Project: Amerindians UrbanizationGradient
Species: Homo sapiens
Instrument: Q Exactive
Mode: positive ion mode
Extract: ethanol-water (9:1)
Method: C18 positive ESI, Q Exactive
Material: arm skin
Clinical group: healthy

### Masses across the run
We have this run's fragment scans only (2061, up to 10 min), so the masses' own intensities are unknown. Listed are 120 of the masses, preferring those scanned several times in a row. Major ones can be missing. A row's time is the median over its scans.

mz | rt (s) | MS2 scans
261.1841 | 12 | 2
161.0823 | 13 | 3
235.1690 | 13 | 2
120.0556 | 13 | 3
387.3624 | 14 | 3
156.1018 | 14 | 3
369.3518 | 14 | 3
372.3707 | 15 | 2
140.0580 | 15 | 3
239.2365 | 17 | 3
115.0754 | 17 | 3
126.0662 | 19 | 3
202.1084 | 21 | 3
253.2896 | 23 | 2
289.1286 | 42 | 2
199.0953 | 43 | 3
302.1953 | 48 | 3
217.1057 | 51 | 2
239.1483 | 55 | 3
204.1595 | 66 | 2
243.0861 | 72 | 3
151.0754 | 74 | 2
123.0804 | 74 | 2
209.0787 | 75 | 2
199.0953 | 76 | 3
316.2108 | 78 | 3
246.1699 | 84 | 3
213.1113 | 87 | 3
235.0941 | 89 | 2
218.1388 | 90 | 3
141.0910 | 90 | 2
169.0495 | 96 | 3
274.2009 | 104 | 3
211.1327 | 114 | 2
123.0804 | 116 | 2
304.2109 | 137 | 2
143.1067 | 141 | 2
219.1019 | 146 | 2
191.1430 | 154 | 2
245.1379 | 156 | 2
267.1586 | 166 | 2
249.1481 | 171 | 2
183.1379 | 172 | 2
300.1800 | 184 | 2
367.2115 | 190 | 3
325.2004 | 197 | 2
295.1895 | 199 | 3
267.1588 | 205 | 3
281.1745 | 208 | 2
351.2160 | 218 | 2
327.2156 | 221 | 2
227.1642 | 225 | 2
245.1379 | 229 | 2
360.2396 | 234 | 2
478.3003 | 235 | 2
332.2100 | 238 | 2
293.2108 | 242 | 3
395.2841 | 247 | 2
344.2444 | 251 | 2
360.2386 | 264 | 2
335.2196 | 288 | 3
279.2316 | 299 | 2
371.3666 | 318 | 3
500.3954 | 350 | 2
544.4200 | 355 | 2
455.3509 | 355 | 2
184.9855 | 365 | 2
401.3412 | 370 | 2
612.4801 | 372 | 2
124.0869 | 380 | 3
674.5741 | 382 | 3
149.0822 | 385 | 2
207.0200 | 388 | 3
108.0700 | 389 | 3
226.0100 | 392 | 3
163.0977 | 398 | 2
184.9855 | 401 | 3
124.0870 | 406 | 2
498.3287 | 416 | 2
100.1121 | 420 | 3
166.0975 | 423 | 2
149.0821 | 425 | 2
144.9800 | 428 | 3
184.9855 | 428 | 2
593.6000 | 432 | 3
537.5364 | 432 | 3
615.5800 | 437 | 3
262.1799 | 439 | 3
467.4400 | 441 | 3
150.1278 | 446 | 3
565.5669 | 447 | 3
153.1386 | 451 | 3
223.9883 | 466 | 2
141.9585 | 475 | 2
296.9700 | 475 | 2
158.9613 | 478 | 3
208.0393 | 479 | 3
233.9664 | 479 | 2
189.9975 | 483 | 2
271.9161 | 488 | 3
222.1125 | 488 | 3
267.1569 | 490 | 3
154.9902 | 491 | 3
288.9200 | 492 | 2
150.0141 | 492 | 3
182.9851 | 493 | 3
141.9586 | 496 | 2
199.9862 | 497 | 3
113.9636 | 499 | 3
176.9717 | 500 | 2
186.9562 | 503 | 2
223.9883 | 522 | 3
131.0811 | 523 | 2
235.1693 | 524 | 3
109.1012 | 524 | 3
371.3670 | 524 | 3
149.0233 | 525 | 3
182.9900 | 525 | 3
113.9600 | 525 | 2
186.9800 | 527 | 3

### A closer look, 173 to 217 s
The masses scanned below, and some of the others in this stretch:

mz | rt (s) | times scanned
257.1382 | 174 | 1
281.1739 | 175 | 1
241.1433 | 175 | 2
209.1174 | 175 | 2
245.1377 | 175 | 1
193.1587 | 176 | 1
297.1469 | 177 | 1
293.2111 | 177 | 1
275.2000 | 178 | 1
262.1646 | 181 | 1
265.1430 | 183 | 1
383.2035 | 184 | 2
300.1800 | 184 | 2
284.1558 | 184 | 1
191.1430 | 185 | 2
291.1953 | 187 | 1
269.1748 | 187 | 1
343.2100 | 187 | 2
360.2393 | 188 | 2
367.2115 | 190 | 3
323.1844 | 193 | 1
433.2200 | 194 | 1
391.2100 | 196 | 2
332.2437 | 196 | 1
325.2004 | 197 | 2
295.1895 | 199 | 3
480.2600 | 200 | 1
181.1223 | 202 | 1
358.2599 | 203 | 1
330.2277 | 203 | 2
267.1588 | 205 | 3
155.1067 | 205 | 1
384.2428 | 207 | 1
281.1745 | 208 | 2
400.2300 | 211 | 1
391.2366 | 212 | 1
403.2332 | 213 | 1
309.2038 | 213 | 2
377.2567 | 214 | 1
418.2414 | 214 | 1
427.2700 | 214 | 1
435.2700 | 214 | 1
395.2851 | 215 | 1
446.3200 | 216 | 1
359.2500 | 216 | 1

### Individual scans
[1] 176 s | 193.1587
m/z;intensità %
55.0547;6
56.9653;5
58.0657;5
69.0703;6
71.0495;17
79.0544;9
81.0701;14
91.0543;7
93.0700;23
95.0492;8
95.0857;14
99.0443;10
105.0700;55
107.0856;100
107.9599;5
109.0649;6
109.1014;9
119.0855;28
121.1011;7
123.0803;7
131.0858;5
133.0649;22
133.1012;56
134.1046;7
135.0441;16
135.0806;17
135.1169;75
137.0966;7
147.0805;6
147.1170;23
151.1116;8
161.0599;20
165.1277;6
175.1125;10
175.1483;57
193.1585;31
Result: The ion is C13H21O+.
Assigned peaks: 193.1585 = C13H21O+ precursor; 175.1483 = C13H19+ (H2O lost); 165.1277 = C11H17O+ (C2H4 lost); 151.1116 = C10H15O+ (C3H6 lost); 147.1170 = C11H15+ (C2H6O lost); 137.0966 = C9H13O+ (C4H8 lost); 135.1169 = C10H15+ (C3H6O lost); 135.0806 = C9H11O+ (C4H10 lost); 131.0858 = C10H11+; 119.0855 = C9H11+ (C4H10O lost); 109.1014 = C8H13+ (C5H8O lost); 109.0649 = C7H9O+ (C6H12 lost); 107.0856 = C8H11+ (C5H10O lost); 105.0700 = C8H9+ (C5H12O lost); 95.0857 = C7H11+ (C6H10O lost); 95.0492 = C6H7O+ (C7H14 lost); 93.0700 = C7H9+; 91.0543 = C7H7+; 81.0701 = C6H9+; 79.0544 = C6H7+; 71.0495 = C4H7O+; 69.0703 = C5H9+; 55.0547 = C4H7+

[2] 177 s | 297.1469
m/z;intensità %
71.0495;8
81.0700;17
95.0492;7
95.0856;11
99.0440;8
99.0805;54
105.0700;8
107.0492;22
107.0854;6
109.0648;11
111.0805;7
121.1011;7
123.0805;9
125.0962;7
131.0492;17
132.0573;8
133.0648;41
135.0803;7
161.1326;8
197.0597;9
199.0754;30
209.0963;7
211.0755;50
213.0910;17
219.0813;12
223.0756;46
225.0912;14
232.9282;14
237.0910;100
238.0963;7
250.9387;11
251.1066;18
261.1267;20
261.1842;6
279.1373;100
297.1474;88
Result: Likely formula C19H20O3 ([M+H]+, ion C19H21O3+).
Assigned peaks: 297.1474 = C19H21O3+ precursor; 279.1373 = C19H19O2+ (H2O lost); 261.1267 = C19H17O+ (2 H2O lost); 251.1066 = C17H15O2+ (C2H6O lost); 237.0910 = C16H13O2+ (C3H8O lost); 225.0912 = C15H13O2+ (C4H8O lost); 223.0756 = C15H11O2+ (C4H10O lost); 219.0813 = C16H11O+; 213.0910 = C14H13O2+ (C5H8O lost); 211.0755 = C14H11O2+ (C5H10O lost); 209.0963 = C15H13O+ (C4H8O2 lost); 199.0754 = C13H11O2+ (C6H10O lost); 197.0597 = C13H9O2+; 161.1326 = C12H17+; 135.0803 = C9H11O+; 133.0648 = C9H9O+; 131.0492 = C9H7O+; 111.0805 = C7H11O+; 109.0648 = C7H9O+; 107.0854 = C8H11+; 107.0492 = C7H7O+; 105.0700 = C8H9+; 99.0805 = C6H11O+; 99.0440 = C5H7O2+; 95.0856 = C7H11+; 95.0492 = C6H7O+; 81.0700 = C6H9+; 71.0495 = C4H7O+

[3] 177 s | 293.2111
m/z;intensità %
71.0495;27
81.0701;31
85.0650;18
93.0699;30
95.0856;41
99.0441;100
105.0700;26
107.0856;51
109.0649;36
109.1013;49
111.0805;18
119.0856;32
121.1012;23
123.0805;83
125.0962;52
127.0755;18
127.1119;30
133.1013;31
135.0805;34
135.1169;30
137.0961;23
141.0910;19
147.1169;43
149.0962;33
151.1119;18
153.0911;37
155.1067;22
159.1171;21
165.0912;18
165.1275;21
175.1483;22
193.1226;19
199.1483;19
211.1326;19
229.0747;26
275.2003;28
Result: The ion is C18H29O3+.
Assigned peaks: 275.2003 = C18H27O2+ (H2O lost); 211.1326 = C12H19O3+ (C6H10 lost); 199.1483 = C15H19+; 193.1226 = C12H17O2+; 175.1483 = C13H19+; 165.1275 = C11H17O+; 165.0912 = C10H13O2+; 159.1171 = C12H15+; 155.1067 = C9H15O2+; 153.0911 = C9H13O2+; 151.1119 = C10H15O+; 149.0962 = C10H13O+; 147.1169 = C11H15+; 141.0910 = C8H13O2+; 137.0961 = C9H13O+; 135.1169 = C10H15+; 135.0805 = C9H11O+; 127.1119 = C8H15O+; 127.0755 = C7H11O2+; 119.0856 = C9H11+; 111.0805 = C7H11O+; 109.1013 = C8H13+; 109.0649 = C7H9O+; 107.0856 = C8H11+; 105.0700 = C8H9+; 99.0441 = C5H7O2+; 95.0856 = C7H11+; 93.0699 = C7H9+; 85.0650 = C5H9O+; 81.0701 = C6H9+; 71.0495 = C4H7O+

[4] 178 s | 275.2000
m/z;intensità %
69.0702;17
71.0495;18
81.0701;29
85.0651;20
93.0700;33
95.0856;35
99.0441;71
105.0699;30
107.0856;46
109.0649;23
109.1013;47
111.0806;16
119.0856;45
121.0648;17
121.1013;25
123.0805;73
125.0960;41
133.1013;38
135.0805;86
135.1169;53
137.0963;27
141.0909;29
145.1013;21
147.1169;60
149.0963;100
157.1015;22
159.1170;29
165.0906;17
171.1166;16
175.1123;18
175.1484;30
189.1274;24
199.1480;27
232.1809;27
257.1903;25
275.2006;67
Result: The ion is C18H27O2+.
Assigned peaks: 275.2006 = C18H27O2+ precursor; 257.1903 = C18H25O+ (H2O lost); 199.1480 = C15H19+ (C3H8O2 lost); 189.1274 = C13H17O+ (C5H10O lost); 175.1484 = C13H19+; 175.1123 = C12H15O+; 171.1166 = C13H15+; 165.0906 = C10H13O2+; 159.1170 = C12H15+; 157.1015 = C12H13+; 149.0963 = C10H13O+; 147.1169 = C11H15+; 145.1013 = C11H13+; 141.0909 = C8H13O2+; 137.0963 = C9H13O+; 135.1169 = C10H15+; 135.0805 = C9H11O+; 121.0648 = C8H9O+; 119.0856 = C9H11+; 111.0806 = C7H11O+; 109.1013 = C8H13+; 109.0649 = C7H9O+; 107.0856 = C8H11+; 105.0699 = C8H9+; 99.0441 = C5H7O2+; 95.0856 = C7H11+; 93.0700 = C7H9+; 85.0651 = C5H9O+; 81.0701 = C6H9+; 71.0495 = C4H7O+; 69.0702 = C5H9+

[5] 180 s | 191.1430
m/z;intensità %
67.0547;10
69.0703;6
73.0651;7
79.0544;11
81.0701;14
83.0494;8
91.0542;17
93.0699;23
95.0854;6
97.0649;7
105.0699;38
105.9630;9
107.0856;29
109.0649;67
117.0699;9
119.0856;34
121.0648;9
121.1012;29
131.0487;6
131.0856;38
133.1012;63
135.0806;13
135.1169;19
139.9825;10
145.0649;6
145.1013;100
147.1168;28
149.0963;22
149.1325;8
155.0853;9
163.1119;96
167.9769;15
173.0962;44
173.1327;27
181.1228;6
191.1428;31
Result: The ion is C13H19O+.
Assigned peaks: 191.1428 = C13H19O+ precursor; 173.1327 = C13H17+ (H2O lost); 163.1119 = C11H15O+ (C2H4 lost); 149.1325 = C11H17+ (C2H2O lost); 149.0963 = C10H13O+ (C3H6 lost); 147.1168 = C11H15+ (C2H4O lost); 145.1013 = C11H13+ (C2H6O lost); 135.1169 = C10H15+ (C3H4O lost); 135.0806 = C9H11O+ (C4H8 lost); 131.0856 = C10H11+ (C3H8O lost); 121.0648 = C8H9O+ (C5H10 lost); 119.0856 = C9H11+ (C4H8O lost); 117.0699 = C9H9+ (C4H10O lost); 109.0649 = C7H9O+ (C6H10 lost); 107.0856 = C8H11+ (C5H8O lost); 105.0699 = C8H9+ (C5H10O lost); 97.0649 = C6H9O+ (C7H10 lost); 95.0854 = C7H11+ (C6H8O lost); 93.0699 = C7H9+ (C6H10O lost); 91.0542 = C7H7+; 83.0494 = C5H7O+; 81.0701 = C6H9+; 79.0544 = C6H7+; 73.0651 = C4H9O+; 69.0703 = C5H9+; 67.0547 = C5H7+

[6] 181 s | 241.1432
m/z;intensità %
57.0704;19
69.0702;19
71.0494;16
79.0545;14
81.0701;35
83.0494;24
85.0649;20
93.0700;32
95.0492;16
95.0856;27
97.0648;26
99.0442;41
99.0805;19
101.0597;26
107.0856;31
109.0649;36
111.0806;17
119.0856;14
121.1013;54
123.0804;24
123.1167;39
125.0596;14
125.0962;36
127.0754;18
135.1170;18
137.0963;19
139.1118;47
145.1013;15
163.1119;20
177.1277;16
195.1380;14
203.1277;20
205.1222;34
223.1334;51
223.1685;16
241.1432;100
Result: The ion is C13H21O4+.
Assigned peaks: 241.1432 = C13H21O4+ precursor; 223.1334 = C13H19O3+ (H2O lost); 205.1222 = C13H17O2+ (2 H2O lost); 203.1277 = C10H19O4+ (C3H2 lost); 195.1380 = C12H19O2+ (CH2O2 lost); 177.1277 = C12H17O+ (CH2O2 + H2O lost); 163.1119 = C11H15O+ (C2H6O3 lost); 145.1013 = C11H13+; 139.1118 = C9H15O+; 137.0963 = C9H13O+; 135.1170 = C10H15+; 127.0754 = C7H11O2+; 125.0596 = C7H9O2+; 123.1167 = C9H15+; 119.0856 = C9H11+; 111.0806 = C7H11O+; 109.0649 = C7H9O+; 107.0856 = C8H11+; 101.0597 = C5H9O2+; 99.0805 = C6H11O+; 99.0442 = C5H7O2+; 97.0648 = C6H9O+; 95.0856 = C7H11+; 95.0492 = C6H7O+; 93.0700 = C7H9+; 85.0649 = C5H9O+; 83.0494 = C5H7O+; 81.0701 = C6H9+; 79.0545 = C6H7+; 71.0494 = C4H7O+; 69.0702 = C5H9+; 57.0704 = C4H9+

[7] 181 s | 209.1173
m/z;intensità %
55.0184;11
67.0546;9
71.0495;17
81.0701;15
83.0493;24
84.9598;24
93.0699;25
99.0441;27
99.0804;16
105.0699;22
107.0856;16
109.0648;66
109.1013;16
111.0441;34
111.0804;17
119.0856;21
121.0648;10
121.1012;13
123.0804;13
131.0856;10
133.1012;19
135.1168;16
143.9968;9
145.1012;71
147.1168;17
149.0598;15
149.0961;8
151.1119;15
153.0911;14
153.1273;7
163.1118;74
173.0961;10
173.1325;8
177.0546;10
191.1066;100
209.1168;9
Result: The ion is C12H17O3+.
Assigned peaks: 209.1168 = C12H17O3+ precursor; 191.1066 = C12H15O2+ (H2O lost); 173.0961 = C12H13O+ (2 H2O lost); 163.1118 = C11H15O+ (CH2O2 lost); 153.1273 = C10H17O+ (C2O2 lost); 153.0911 = C9H13O2+ (C3H4O lost); 151.1119 = C10H15O+ (C2H2O2 lost); 149.0961 = C10H13O+ (C2H4O2 lost); 149.0598 = C9H9O2+ (C3H8O lost); 147.1168 = C11H15+ (CH2O3 lost); 145.1012 = C11H13+ (CH2O2 + H2O lost); 135.1168 = C10H15+ (C2H2O3 lost); 131.0856 = C10H11+ (C2H6O3 lost); 121.0648 = C8H9O+ (C4H8O2 lost); 119.0856 = C9H11+ (C3H6O3 lost); 111.0804 = C7H11O+ (C5H6O2 lost); 111.0441 = C6H7O2+ (C6H10O lost); 109.1013 = C8H13+; 109.0648 = C7H9O+; 107.0856 = C8H11+; 105.0699 = C8H9+; 99.0804 = C6H11O+; 99.0441 = C5H7O2+; 93.0699 = C7H9+; 83.0493 = C5H7O+; 81.0701 = C6H9+; 71.0495 = C4H7O+; 67.0546 = C5H7+; 55.0184 = C3H3O+

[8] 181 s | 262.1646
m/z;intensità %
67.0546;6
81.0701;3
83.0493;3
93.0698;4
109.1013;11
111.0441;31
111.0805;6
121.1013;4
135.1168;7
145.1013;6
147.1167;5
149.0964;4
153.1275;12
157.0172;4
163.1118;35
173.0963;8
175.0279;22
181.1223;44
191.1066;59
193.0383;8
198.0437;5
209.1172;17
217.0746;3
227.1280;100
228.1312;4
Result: Likely formula C12H20O5 ([M+NH4]+, ion C12H24NO5+).
Assigned peaks: 227.1280 = C12H19O4+ (H2O + NH3 lost); 209.1172 = C12H17O3+ (2 H2O + NH3 lost); 191.1066 = C12H15O2+; 181.1223 = C11H17O2+; 173.0963 = C12H13O+; 163.1118 = C11H15O+; 153.1275 = C10H17O+; 149.0964 = C10H13O+; 147.1167 = C11H15+; 145.1013 = C11H13+; 135.1168 = C10H15+; 111.0805 = C7H11O+; 111.0441 = C6H7O2+; 109.1013 = C8H13+; 67.0546 = C5H7+

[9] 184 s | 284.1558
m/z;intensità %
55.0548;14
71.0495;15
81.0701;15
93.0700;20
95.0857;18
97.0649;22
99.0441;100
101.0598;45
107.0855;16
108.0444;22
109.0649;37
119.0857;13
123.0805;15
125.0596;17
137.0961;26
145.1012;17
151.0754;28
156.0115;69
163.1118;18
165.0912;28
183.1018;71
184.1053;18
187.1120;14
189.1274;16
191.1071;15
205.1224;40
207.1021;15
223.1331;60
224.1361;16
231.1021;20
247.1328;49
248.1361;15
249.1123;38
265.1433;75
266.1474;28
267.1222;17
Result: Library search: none. No confident formula. By mass alone: 81.0701 C6H9+, 71.0495 C4H7O+, 55.0548 C4H7+.

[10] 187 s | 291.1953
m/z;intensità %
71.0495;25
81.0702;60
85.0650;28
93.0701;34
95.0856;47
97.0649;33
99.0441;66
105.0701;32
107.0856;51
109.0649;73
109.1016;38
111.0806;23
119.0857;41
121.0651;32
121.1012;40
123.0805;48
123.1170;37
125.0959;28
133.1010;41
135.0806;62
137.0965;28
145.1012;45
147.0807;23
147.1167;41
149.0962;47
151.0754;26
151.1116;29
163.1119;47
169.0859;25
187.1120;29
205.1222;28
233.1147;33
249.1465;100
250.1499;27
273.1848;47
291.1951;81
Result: The ion is C18H27O3+.
Assigned peaks: 291.1951 = C18H27O3+ precursor; 273.1848 = C18H25O2+ (H2O lost); 205.1222 = C13H17O2+ (C5H10O lost); 187.1120 = C13H15O+; 169.0859 = C9H13O3+; 163.1119 = C11H15O+; 151.1116 = C10H15O+; 151.0754 = C9H11O2+; 149.0962 = C10H13O+; 147.1167 = C11H15+; 147.0807 = C10H11O+; 145.1012 = C11H13+; 137.0965 = C9H13O+; 135.0806 = C9H11O+; 123.1170 = C9H15+; 121.0651 = C8H9O+; 119.0857 = C9H11+; 111.0806 = C7H11O+; 109.1016 = C8H13+; 109.0649 = C7H9O+; 107.0856 = C8H11+; 105.0701 = C8H9+; 99.0441 = C5H7O2+; 97.0649 = C6H9O+; 95.0856 = C7H11+; 93.0701 = C7H9+; 85.0650 = C5H9O+; 81.0702 = C6H9+; 71.0495 = C4H7O+

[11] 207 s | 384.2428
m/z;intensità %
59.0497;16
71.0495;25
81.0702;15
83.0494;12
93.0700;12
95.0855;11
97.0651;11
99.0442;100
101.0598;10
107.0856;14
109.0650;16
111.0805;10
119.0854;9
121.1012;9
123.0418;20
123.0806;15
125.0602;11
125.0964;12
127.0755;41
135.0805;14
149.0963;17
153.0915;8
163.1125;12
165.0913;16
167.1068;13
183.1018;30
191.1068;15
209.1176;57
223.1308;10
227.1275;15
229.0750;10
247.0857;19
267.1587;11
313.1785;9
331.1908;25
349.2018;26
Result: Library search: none. No confident formula. By mass alone: 163.1125 C11H15O+, 149.0963 C10H13O+, 127.0755 C7H11O2+, 125.0602 C7H9O2+, 119.0854 C9H11+, 111.0805 C7H11O+, 109.0650 C7H9O+, 107.0856 C8H11+, 101.0598 C5H9O2+, 99.0442 C5H7O2+, 97.0651 C6H9O+, 95.0855 C7H11+, 93.0700 C7H9+, 83.0494 C5H7O+, 81.0702 C6H9+, 71.0495 C4H7O+, 59.0497 C3H7O+.

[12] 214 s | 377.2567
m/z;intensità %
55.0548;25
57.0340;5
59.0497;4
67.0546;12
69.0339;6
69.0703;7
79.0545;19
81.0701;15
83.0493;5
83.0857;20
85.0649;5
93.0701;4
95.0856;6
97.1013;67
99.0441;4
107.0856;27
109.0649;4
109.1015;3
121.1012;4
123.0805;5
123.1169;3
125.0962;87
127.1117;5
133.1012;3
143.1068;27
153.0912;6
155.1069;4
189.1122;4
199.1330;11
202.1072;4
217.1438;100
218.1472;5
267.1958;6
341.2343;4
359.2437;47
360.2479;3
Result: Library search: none. Candidate ion formulas, none certain: C18H38N2O4P+, score 0.25. By mass alone: 143.1068 C8H15O2+, 107.0856 C8H11+, 97.1013 C7H13+, 95.0856 C7H11+, 85.0649 C5H9O+, 83.0857 C6H11+, 83.0493 C5H7O+, 81.0701 C6H9+, 79.0545 C6H7+, 69.0703 C5H9+, 69.0339 C4H5O+, 67.0546 C5H7+, 55.0548 C4H7+.

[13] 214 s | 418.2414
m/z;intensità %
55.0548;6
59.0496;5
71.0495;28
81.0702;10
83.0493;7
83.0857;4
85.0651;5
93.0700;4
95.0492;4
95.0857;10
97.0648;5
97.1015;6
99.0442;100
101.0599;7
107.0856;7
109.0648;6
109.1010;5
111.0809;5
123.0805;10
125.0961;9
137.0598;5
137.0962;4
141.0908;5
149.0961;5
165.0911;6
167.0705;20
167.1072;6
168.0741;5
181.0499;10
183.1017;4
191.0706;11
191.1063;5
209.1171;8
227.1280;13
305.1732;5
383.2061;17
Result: Likely formula C20H32O8 ([M+NH4]+, ion C20H36NO8+).
Assigned peaks: 383.2061 = C20H31O7+ (H2O + NH3 lost); 227.1280 = C12H19O4+; 209.1171 = C12H17O3+; 191.1063 = C12H15O2+; 191.0706 = C11H11O3+; 183.1017 = C10H15O3+; 181.0499 = C9H9O4+; 167.1072 = C10H15O2+; 167.0705 = C9H11O3+; 165.0911 = C10H13O2+; 149.0961 = C10H13O+; 141.0908 = C8H13O2+; 137.0962 = C9H13O+; 137.0598 = C8H9O2+; 111.0809 = C7H11O+; 109.1010 = C8H13+; 109.0648 = C7H9O+; 107.0856 = C8H11+; 101.0599 = C5H9O2+; 99.0442 = C5H7O2+; 97.1015 = C7H13+; 97.0648 = C6H9O+; 95.0857 = C7H11+; 95.0492 = C6H7O+; 93.0700 = C7H9+; 85.0651 = C5H9O+; 83.0857 = C6H11+; 83.0493 = C5H7O+; 81.0702 = C6H9+; 71.0495 = C4H7O+; 59.0496 = C3H7O+; 55.0548 = C4H7+

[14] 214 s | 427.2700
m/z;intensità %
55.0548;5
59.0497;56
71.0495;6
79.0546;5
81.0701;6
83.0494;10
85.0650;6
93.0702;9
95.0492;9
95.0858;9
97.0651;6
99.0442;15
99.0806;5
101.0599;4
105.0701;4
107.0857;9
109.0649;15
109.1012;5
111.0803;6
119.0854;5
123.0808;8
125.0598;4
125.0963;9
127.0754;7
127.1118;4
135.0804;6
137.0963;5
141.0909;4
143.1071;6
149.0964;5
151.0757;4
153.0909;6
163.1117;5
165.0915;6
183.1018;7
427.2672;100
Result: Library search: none. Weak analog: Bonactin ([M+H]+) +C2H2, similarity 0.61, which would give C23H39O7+. Candidate ion formulas, none certain: C23H39O7+, score 0.58. Assuming C23H39O7+: fragments: 183.1018 C10H15O3+, 165.0915 C10H13O2+, 163.1117 C11H15O+, 153.0909 C9H13O2+, 151.0757 C9H11O2+, 149.0964 C10H13O+, 143.1071 C8H15O2+, 141.0909 C8H13O2+, 137.0963 C9H13O+, 135.0804 C9H11O+, 127.1118 C8H15O+, 127.0754 C7H11O2+, 125.0598 C7H9O2+, 119.0854 C9H11+, 111.0803 C7H11O+, 109.1012 C8H13+, 109.0649 C7H9O+, 107.0857 C8H11+, 105.0701 C8H9+, 101.0599 C5H9O2+, 99.0806 C6H11O+, 99.0442 C5H7O2+, 97.0651 C6H9O+, 95.0858 C7H11+, 95.0492 C6H7O+, 93.0702 C7H9+, 85.0650 C5H9O+, 83.0494 C5H7O+, 81.0701 C6H9+, 79.0546 C6H7+, 71.0495 C4H7O+, 59.0497 C3H7O+, 55.0548 C4H7+.

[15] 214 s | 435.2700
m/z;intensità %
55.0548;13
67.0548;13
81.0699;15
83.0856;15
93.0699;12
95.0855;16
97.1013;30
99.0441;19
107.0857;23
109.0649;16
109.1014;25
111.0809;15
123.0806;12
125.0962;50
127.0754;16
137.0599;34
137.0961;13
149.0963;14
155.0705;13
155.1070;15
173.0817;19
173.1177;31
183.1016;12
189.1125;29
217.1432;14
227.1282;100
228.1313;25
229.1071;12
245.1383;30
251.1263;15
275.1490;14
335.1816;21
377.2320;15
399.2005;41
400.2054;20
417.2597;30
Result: Tentative composition C20H39N2O8+. This ion alone may not settle the call.
Assigned peaks: 417.2597 = C20H37N2O7+ (H2O lost); 335.1816 = C14H27N2O7+; 275.1490 = C13H23O6+; 245.1383 = C12H21O5+; 229.1071 = C11H17O5+; 227.1282 = C12H19O4+; 217.1432 = C11H21O4+; 189.1125 = C9H17O4+; 183.1016 = C10H15O3+; 173.1177 = C9H17O3+; 173.0817 = C8H13O4+; 155.1070 = C9H15O2+; 155.0705 = C8H11O3+; 149.0963 = C10H13O+; 137.0961 = C9H13O+; 137.0599 = C8H9O2+; 127.0754 = C7H11O2+; 111.0809 = C7H11O+; 109.1014 = C8H13+; 109.0649 = C7H9O+; 107.0857 = C8H11+; 99.0441 = C5H7O2+; 97.1013 = C7H13+; 95.0855 = C7H11+; 93.0699 = C7H9+; 83.0856 = C6H11+; 81.0699 = C6H9+; 67.0548 = C5H7+; 55.0548 = C4H7+

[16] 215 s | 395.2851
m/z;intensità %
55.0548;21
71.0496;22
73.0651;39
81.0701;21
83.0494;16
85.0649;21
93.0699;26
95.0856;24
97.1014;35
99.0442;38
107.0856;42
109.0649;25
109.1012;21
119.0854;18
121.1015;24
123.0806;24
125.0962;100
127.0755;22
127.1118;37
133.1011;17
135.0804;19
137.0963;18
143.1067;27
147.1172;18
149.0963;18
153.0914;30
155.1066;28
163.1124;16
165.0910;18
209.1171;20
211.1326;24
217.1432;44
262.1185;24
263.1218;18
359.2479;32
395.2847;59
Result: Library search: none. No confident formula. By mass alone: 163.1124 C11H15O+, 149.0963 C10H13O+, 147.1172 C11H15+, 137.0963 C9H13O+, 127.0755 C7H11O2+, 119.0854 C9H11+, 109.1012 C8H13+, 109.0649 C7H9O+, 107.0856 C8H11+, 99.0442 C5H7O2+, 97.1014 C7H13+, 95.0856 C7H11+, 93.0699 C7H9+, 85.0649 C5H9O+, 83.0494 C5H7O+, 81.0701 C6H9+, 73.0651 C4H9O+, 71.0496 C4H7O+, 55.0548 C4H7+.

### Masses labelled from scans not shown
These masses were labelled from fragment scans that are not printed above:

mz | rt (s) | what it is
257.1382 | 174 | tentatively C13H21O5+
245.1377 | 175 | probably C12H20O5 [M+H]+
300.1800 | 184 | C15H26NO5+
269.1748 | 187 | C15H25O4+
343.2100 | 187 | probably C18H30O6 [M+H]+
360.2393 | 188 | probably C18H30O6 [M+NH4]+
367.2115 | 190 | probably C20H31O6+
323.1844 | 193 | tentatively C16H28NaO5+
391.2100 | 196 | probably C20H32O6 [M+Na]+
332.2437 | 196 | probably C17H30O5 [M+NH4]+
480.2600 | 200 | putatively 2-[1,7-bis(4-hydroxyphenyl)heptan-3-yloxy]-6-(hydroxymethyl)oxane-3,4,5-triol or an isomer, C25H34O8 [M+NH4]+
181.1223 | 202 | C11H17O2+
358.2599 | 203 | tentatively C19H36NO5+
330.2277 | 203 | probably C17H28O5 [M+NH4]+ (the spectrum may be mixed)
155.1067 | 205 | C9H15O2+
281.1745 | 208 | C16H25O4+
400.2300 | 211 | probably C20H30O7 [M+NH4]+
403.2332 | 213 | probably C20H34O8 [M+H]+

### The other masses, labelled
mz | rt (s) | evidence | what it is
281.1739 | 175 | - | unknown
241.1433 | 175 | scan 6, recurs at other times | C13H21O4+ (perhaps background, or a peak's tail)
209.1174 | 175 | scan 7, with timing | probably [M+H-2H2O]+ of the molecule that gives 245.1377 (C12H20O5)
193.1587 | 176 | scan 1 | C13H21O+
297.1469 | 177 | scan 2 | probably C19H20O3 [M+H]+
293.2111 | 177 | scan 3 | C18H29O3+
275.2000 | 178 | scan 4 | C18H27O2+
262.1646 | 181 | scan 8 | probably C12H20O5 [M+NH4]+
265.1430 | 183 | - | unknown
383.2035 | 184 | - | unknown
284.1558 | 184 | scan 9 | unknown
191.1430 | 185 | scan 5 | C13H19O+
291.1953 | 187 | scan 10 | C18H27O3+
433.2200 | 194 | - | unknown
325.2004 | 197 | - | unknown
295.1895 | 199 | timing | probably [M+H-H2O]+ of the molecule that gives 330.2277 (C17H28O5)
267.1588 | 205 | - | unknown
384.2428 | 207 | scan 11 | unknown
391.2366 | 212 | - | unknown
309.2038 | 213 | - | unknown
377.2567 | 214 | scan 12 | unknown
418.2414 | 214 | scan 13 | probably C20H32O8 [M+NH4]+
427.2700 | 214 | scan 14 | unknown
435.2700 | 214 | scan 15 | tentatively C20H39N2O8+
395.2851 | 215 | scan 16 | unknown
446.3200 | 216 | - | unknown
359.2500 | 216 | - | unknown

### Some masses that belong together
- At 175 s, 2 masses probably come from one molecule, C12H20O5: 245.1377 [M+H]+ and 209.1174 [M+H-2H2O]+.
- At 203 s, 2 masses probably come from one molecule, C17H28O5: 330.2277 [M+NH4]+ and 295.1895 [M+H-H2O]+.